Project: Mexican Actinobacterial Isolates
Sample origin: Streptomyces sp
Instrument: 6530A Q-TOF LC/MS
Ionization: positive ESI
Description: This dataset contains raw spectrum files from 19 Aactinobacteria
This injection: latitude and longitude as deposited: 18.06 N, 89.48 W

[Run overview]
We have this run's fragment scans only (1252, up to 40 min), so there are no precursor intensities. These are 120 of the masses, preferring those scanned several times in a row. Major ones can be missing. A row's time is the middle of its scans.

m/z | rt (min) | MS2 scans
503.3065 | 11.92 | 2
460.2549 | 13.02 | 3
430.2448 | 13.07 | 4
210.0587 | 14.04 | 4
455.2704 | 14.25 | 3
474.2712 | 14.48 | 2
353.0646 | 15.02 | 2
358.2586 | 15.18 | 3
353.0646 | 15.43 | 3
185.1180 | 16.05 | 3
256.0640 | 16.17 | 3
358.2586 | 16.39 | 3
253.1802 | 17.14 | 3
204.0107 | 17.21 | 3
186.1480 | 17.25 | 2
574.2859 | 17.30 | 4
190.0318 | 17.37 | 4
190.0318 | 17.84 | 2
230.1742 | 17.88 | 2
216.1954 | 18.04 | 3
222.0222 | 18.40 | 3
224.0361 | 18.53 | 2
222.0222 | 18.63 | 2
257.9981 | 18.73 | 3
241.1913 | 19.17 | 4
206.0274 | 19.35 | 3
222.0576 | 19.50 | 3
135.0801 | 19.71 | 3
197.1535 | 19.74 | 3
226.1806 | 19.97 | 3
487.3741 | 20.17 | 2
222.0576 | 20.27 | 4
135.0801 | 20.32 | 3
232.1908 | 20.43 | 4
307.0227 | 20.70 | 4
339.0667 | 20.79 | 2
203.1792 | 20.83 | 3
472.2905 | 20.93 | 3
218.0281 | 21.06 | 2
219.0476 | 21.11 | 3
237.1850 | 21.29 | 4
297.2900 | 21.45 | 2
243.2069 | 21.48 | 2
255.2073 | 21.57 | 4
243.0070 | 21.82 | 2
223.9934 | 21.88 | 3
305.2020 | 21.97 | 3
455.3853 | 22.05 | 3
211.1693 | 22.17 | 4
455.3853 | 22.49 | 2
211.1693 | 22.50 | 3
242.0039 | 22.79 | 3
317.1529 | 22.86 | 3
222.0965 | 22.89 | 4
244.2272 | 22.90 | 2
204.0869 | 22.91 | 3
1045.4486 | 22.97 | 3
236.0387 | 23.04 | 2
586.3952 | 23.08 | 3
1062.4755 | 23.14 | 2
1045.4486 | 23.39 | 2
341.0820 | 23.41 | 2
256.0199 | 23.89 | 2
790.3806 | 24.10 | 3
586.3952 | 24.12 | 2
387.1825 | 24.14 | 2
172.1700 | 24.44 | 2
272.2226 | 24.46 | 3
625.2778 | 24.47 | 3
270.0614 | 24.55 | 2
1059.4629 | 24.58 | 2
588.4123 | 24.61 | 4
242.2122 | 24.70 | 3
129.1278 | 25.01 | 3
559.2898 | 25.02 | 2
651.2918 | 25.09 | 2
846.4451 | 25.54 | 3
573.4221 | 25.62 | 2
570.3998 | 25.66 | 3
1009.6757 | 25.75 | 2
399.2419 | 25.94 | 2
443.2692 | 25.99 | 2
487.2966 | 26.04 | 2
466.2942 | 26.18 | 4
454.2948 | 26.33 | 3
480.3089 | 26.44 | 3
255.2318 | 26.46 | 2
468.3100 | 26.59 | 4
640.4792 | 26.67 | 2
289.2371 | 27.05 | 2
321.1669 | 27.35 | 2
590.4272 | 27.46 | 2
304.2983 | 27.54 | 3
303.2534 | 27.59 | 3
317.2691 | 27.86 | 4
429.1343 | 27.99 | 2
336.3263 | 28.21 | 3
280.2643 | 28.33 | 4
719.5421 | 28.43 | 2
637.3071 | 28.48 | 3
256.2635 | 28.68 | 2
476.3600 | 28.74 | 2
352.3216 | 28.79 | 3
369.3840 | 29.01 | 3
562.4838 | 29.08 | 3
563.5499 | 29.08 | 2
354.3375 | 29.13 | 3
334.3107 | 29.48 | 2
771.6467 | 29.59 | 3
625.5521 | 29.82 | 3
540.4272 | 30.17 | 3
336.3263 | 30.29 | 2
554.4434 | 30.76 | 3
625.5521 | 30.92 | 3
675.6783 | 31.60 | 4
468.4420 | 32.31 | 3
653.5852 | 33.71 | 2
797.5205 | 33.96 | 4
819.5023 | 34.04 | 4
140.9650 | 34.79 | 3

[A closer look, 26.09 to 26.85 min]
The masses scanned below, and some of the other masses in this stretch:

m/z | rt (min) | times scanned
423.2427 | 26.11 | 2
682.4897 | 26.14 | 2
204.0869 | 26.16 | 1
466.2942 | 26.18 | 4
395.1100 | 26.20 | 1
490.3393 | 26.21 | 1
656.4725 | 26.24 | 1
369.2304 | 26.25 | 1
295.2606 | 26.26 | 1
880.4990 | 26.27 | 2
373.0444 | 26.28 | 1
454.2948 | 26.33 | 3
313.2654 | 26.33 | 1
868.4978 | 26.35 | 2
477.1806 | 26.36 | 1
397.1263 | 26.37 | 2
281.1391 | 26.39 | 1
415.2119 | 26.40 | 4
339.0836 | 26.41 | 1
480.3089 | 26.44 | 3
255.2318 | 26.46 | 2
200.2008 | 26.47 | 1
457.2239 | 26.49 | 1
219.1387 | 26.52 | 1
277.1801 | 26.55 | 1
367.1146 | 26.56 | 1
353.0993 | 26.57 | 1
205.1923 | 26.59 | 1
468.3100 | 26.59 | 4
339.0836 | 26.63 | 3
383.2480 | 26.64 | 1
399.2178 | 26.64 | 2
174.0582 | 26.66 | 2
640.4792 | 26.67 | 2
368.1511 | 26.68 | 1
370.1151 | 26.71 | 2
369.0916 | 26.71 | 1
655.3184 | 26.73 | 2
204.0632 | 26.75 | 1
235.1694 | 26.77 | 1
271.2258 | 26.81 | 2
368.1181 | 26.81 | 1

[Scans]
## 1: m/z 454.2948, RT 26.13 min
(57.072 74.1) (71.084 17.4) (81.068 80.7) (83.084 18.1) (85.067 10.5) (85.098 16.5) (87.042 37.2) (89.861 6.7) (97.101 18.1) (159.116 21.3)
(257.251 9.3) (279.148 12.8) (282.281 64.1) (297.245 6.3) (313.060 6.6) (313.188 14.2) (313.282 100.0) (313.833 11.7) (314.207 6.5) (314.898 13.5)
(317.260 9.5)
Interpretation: Ion formula probably C21H45NO7P+.

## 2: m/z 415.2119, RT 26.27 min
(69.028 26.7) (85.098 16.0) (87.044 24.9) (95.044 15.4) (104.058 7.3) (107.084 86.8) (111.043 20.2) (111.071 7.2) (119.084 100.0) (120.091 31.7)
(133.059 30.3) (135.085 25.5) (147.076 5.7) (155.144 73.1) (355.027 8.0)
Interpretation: Ion formula probably C24H31O6+. This scan alone may not settle the call.
Annotated peaks:
  155.144 = C10H19O+
  119.084 = C9H11+
  111.043 = C6H7O2+
  107.084 = C8H11+
  87.044 = C4H7O2+
Chance of each structure for C24H30O6 [M+H]+:
  Dimethyldibenzylidene sorbitol, Cc1ccc(C2OC3COC(c4ccc(C)c(C)c4)OC3C(C(O)CO)O2)cc1C (0.18)
  CCc1ccc(C2OC3COC(c4ccc(CC)cc4)OC3C(C(O)CO)O2)cc1 (0.05)
  other (0.77)

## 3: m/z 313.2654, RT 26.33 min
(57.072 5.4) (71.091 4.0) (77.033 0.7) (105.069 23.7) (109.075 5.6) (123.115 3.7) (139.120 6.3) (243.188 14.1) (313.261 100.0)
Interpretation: Formula candidates: C21H33N2+, score 0.42.

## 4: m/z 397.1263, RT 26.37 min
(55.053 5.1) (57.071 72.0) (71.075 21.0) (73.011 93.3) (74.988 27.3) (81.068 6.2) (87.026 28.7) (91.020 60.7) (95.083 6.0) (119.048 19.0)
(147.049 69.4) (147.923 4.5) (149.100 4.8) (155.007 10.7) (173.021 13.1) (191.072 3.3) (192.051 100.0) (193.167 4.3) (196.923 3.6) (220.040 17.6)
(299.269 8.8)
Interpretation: Fragments with one fitting formula: 57.071 C4H9+, 55.053 C4H7+. Formula candidates: C18H25N2O4S2+, score 0.11; C14H25N2O9S+, score 0.10.

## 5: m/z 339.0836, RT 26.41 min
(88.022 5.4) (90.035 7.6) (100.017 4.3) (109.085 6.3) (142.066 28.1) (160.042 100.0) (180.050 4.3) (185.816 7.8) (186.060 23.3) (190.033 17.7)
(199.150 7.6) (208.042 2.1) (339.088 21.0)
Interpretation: C15H19N2O3S2+; most likely C15H18N2O3S2 as [M+H]+. No structure assigned. Likely class: Carboxylic acids and derivatives. This scan alone may not settle the call.
Annotated peaks:
  180.050 = C6H14NOS2+
  160.042 = C6H10NO2S+
  142.066 = C10H8N+
  88.022 = C3H6NS+

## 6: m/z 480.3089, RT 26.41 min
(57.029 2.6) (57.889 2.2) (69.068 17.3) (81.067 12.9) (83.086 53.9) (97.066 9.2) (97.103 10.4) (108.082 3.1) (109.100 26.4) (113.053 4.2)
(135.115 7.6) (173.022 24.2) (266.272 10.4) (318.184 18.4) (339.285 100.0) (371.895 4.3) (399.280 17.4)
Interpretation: LPE 18:1, C23H46NO7P, [M+H]+; lysophosphatidylethanolamine by its class-specific fragments.
Annotated peaks:
  318.184 = C15H29NO4P+
  135.115 = C10H15+
  109.100 = C8H13+
  97.066 = C6H9O+
  83.086 = C6H11+
  69.068 = C5H9+

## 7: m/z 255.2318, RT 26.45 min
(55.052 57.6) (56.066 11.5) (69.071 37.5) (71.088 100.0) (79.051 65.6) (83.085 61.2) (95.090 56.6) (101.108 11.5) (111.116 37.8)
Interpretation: C16H31O2+; most likely C16H30O2 as [M+H]+. No structure assigned. Some main peaks are unassigned, so the spectrum may be mixed.

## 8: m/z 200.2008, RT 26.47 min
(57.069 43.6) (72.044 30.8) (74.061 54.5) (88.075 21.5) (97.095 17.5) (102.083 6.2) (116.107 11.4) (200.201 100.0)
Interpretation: C12H26NO+; most likely C12H25NO as [M+H]+. No structure assigned.
Annotated peaks:
  200.201 = C12H26NO+ precursor
  116.107 = C6H14NO+
  88.075 = C4H10NO+
  74.061 = C3H8NO+
  72.044 = C3H6NO+
  57.069 = C4H9+
Chance of each structure for C12H25NO [M+H]+:
  Dodecanamide, CCCCCCCCCCCC(N)=O (0.49)
  other (0.51)

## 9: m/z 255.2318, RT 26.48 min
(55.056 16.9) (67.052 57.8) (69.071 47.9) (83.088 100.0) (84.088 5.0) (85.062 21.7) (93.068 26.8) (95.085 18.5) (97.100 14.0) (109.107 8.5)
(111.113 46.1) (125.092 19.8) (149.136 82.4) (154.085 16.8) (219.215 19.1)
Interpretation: C16H31O2+; most likely C16H30O2 as [M+H]+. No structure assigned. Some main peaks are unassigned, so the spectrum may be mixed.

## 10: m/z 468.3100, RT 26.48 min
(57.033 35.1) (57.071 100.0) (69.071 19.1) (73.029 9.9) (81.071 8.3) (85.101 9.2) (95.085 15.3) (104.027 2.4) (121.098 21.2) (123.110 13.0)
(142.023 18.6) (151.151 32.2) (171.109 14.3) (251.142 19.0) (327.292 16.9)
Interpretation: Ion formula C22H47NO7P+; adduct and structure open. Likely class: Glycerophospholipids. This scan alone may not settle the call.
Annotated peaks:
  327.292 = C20H39O3+
  95.085 = C7H11+
  85.101 = C6H13+
  81.071 = C6H9+
  73.029 = C3H5O2+
  69.071 = C5H9+
  57.071 = C4H9+
  57.033 = C3H5O+

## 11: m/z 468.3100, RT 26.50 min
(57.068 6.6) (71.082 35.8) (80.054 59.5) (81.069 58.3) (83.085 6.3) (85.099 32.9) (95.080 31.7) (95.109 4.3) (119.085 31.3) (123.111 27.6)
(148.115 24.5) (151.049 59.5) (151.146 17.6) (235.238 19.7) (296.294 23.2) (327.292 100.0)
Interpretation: Fragments are those of a lysophosphatidylethanolamine. Mass fits LPE 17:0, C22H46NO7P, as [M+H]+.
Annotated peaks:
  327.292 = C20H39O3+
  296.294 = C19H38NO+
  119.085 = C9H11+
  83.085 = C6H11+
  81.069 = C6H9+
  57.068 = C4H9+

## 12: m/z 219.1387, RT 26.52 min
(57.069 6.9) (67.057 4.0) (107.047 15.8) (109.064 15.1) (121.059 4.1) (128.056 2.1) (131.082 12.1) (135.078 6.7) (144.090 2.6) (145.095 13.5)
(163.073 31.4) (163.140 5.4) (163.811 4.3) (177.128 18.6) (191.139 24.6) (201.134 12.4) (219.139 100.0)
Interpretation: Ion formula C14H19O2+; adduct and structure open. This scan alone may not settle the call.

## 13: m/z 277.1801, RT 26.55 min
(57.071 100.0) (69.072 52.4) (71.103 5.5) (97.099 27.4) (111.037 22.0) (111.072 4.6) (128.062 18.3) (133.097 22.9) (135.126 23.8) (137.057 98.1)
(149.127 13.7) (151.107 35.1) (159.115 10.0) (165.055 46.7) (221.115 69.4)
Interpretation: C17H25O3+; most likely C17H24O3 as [M+H]+. No structure assigned. Some main peaks are unassigned, so the spectrum may be mixed.

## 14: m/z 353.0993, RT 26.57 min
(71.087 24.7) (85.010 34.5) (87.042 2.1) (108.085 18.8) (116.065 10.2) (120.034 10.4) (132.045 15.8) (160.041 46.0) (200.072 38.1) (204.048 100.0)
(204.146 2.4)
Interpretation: C16H21N2O3S2+; most likely C16H20N2O3S2 as [M+H]+. No structure assigned.
Annotated peaks:
  204.048 = C11H10NOS+
  160.041 = C6H10NO2S+
  132.045 = C8H6NO+
  85.010 = C4H5S+
  71.087 = C5H11+
Chance of each structure for C16H20N2O3S2 [M+H]+:
  COC(=O)C1CSC(C2CSC(c3ccc(C)cc3O)=N2)N1C (0.46)
  Watasemycin B, CC1SC(c2ccccc2O)=NC1C1SCC(C)(C(=O)O)N1C (0.18)
  other (0.36)

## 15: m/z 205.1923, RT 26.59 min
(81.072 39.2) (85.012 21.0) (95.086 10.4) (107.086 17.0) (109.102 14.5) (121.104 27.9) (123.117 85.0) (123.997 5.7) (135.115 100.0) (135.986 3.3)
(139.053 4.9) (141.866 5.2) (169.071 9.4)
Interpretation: Ion formula C15H25+; adduct and structure open.
Annotated peaks:
  135.115 = C10H15+
  123.117 = C9H15+
  109.102 = C8H13+
  107.086 = C8H11+
  95.086 = C7H11+

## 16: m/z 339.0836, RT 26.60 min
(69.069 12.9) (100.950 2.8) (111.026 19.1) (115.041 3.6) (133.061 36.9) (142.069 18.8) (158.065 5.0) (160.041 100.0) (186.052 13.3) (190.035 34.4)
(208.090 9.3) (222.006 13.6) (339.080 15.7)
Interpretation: Tentatively Pyochelin Methyl Ester, COC(=O)C1CSC(C2CSC(c3ccccc3O)=N2)N1C or a related isomer (C15H18N2O3S2, [M+H]+). This scan alone may not settle the call.
Annotated peaks:
  339.080 = C15H19N2O3S2+ precursor
  222.006 = C10H8NOS2+
  190.035 = C7H12NOS2+
  160.041 = C6H10NO2S+
  142.069 = C7H12NS+
  133.061 = C4H9N2O3+
  111.026 = C6H7S+
  69.069 = C5H9+
Chance of each structure for C15H18N2O3S2 [M+H]+:
  Thiazostatin B, CN1C(C2CSC(c3ccccc3O)=N2)SCC1(C)C(=O)O (0.17)
  Pyochelin Methyl Ester, COC(=O)C1CSC(C2CSC(c3ccccc3O)=N2)N1C (0.17)
  other (0.66)

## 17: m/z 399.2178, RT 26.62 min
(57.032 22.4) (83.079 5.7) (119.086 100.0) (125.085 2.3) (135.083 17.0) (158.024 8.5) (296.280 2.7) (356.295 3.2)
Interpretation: Ion formula probably C24H31O5+.
Annotated peaks:
  119.086 = C9H11+
  57.032 = C3H5O+
Chance of each structure for C24H30O5 [M+H]+:
  Cc1ccc(C2OC3COC(c4ccc(C)c(C)c4)OC3C(C(C)O)O2)cc1C (in silico) (0.14)
  other (0.86)

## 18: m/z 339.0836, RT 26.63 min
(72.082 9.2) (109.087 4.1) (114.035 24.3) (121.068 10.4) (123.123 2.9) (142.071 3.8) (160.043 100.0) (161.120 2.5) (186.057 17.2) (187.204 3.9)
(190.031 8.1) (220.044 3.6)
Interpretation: Tentatively Pyochelin Methyl Ester, COC(=O)C1CSC(C2CSC(c3ccccc3O)=N2)N1C or a related isomer (C15H18N2O3S2, [M+H]+). This scan alone may not settle the call.
Annotated peaks:
  190.031 = C10H8NOS+
  186.057 = C8H12NO2S+
  160.043 = C6H10NO2S+
  121.068 = C5H13OS+
  72.082 = C4H10N+
Chance of each structure for C15H18N2O3S2 [M+H]+:
  Thiazostatin B, CN1C(C2CSC(c3ccccc3O)=N2)SCC1(C)C(=O)O (0.17)
  Pyochelin Methyl Ester, COC(=O)C1CSC(C2CSC(c3ccccc3O)=N2)N1C (0.17)
  other (0.66)

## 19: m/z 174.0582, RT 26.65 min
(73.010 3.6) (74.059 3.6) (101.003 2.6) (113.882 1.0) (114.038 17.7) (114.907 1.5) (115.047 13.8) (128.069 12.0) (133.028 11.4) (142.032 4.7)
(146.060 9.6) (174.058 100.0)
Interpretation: Probably not a sample metabolite as such: calcium adduct ion, CaC9H12N+.

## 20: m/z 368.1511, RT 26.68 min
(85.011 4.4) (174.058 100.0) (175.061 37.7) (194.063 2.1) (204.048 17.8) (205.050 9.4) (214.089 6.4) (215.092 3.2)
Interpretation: Formula candidates: C18H26NO5S+, score 0.22.

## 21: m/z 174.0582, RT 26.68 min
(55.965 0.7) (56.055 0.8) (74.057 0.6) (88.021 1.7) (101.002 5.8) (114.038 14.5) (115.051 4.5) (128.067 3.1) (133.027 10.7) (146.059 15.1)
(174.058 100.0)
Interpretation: Probably not a sample metabolite as such: calcium adduct ion, CaC9H12N+.

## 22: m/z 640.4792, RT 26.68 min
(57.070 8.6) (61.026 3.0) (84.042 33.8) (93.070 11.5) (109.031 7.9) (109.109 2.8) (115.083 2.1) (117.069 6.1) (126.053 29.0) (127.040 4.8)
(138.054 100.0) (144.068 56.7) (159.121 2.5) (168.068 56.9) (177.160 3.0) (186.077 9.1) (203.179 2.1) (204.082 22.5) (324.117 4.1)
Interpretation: Fragments with one fitting formula: 93.070 C7H9+, 57.070 C4H9+.

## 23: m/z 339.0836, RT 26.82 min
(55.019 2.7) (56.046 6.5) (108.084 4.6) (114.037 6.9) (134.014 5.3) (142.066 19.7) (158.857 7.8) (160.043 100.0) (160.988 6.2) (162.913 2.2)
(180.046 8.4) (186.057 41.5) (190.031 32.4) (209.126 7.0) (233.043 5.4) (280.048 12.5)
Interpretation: Tentatively Pyochelin Methyl Ester, COC(=O)C1CSC(C2CSC(c3ccccc3O)=N2)N1C or a related isomer (C15H18N2O3S2, [M+H]+). This scan alone may not settle the call.
Annotated peaks:
  280.048 = C13H14NO2S2+
  209.126 = C11H17N2O2+
  190.031 = C10H8NOS+
  160.043 = C6H10NO2S+
  142.066 = C10H8N+
  114.037 = C5H8NS+
Chance of each structure for C15H18N2O3S2 [M+H]+:
  Thiazostatin B, CN1C(C2CSC(c3ccccc3O)=N2)SCC1(C)C(=O)O (0.17)
  Pyochelin Methyl Ester, COC(=O)C1CSC(C2CSC(c3ccccc3O)=N2)N1C (0.17)
  other (0.66)

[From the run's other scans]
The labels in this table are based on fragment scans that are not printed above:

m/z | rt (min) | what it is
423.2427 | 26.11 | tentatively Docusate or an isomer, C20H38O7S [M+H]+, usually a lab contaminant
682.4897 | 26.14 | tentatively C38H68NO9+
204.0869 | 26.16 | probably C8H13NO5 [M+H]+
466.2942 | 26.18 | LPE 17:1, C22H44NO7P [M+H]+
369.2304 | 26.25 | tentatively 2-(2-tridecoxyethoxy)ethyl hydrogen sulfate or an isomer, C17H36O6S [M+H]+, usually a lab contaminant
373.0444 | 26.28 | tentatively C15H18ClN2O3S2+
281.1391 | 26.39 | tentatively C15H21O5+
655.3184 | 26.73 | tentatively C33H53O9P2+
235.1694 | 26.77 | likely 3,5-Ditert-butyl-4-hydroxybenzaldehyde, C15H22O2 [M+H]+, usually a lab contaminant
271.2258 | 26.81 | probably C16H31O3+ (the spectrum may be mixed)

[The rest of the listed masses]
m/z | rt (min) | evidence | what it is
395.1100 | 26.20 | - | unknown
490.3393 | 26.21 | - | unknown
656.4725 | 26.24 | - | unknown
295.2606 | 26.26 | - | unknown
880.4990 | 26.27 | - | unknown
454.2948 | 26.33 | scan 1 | tentatively C21H45NO7P+
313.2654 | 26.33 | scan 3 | unknown
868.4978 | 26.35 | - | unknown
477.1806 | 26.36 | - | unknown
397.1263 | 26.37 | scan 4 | unknown
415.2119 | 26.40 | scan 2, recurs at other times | tentatively C24H31O6+ (perhaps background, or a peak's tail)
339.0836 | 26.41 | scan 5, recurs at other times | probably C15H18N2O3S2 [M+H]+ (perhaps background, or a peak's tail)
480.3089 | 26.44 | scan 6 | LPE 18:1, C23H46NO7P [M+H]+
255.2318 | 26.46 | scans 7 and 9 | probably C16H30O2 [M+H]+ (the spectrum may be mixed)
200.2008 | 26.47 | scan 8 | probably C12H25NO [M+H]+
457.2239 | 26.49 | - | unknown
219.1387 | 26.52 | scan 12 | probably C14H19O2+
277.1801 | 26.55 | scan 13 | probably C17H24O3 [M+H]+ (the spectrum may be mixed)
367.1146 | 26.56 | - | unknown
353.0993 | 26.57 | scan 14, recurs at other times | probably C16H20N2O3S2 [M+H]+ (perhaps background, or a peak's tail)
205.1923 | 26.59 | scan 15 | C15H25+
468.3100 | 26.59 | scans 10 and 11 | LPE 17:0, C22H46NO7P [M+H]+
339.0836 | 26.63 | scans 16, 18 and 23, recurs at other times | tentatively Pyochelin Methyl Ester or an isomer, C15H18N2O3S2 [M+H]+ (perhaps background, or a peak's tail)
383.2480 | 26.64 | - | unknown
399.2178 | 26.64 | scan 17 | tentatively C24H31O5+
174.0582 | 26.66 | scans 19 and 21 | probably a calcium adduct ion
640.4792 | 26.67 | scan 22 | unknown
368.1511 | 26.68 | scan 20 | unknown
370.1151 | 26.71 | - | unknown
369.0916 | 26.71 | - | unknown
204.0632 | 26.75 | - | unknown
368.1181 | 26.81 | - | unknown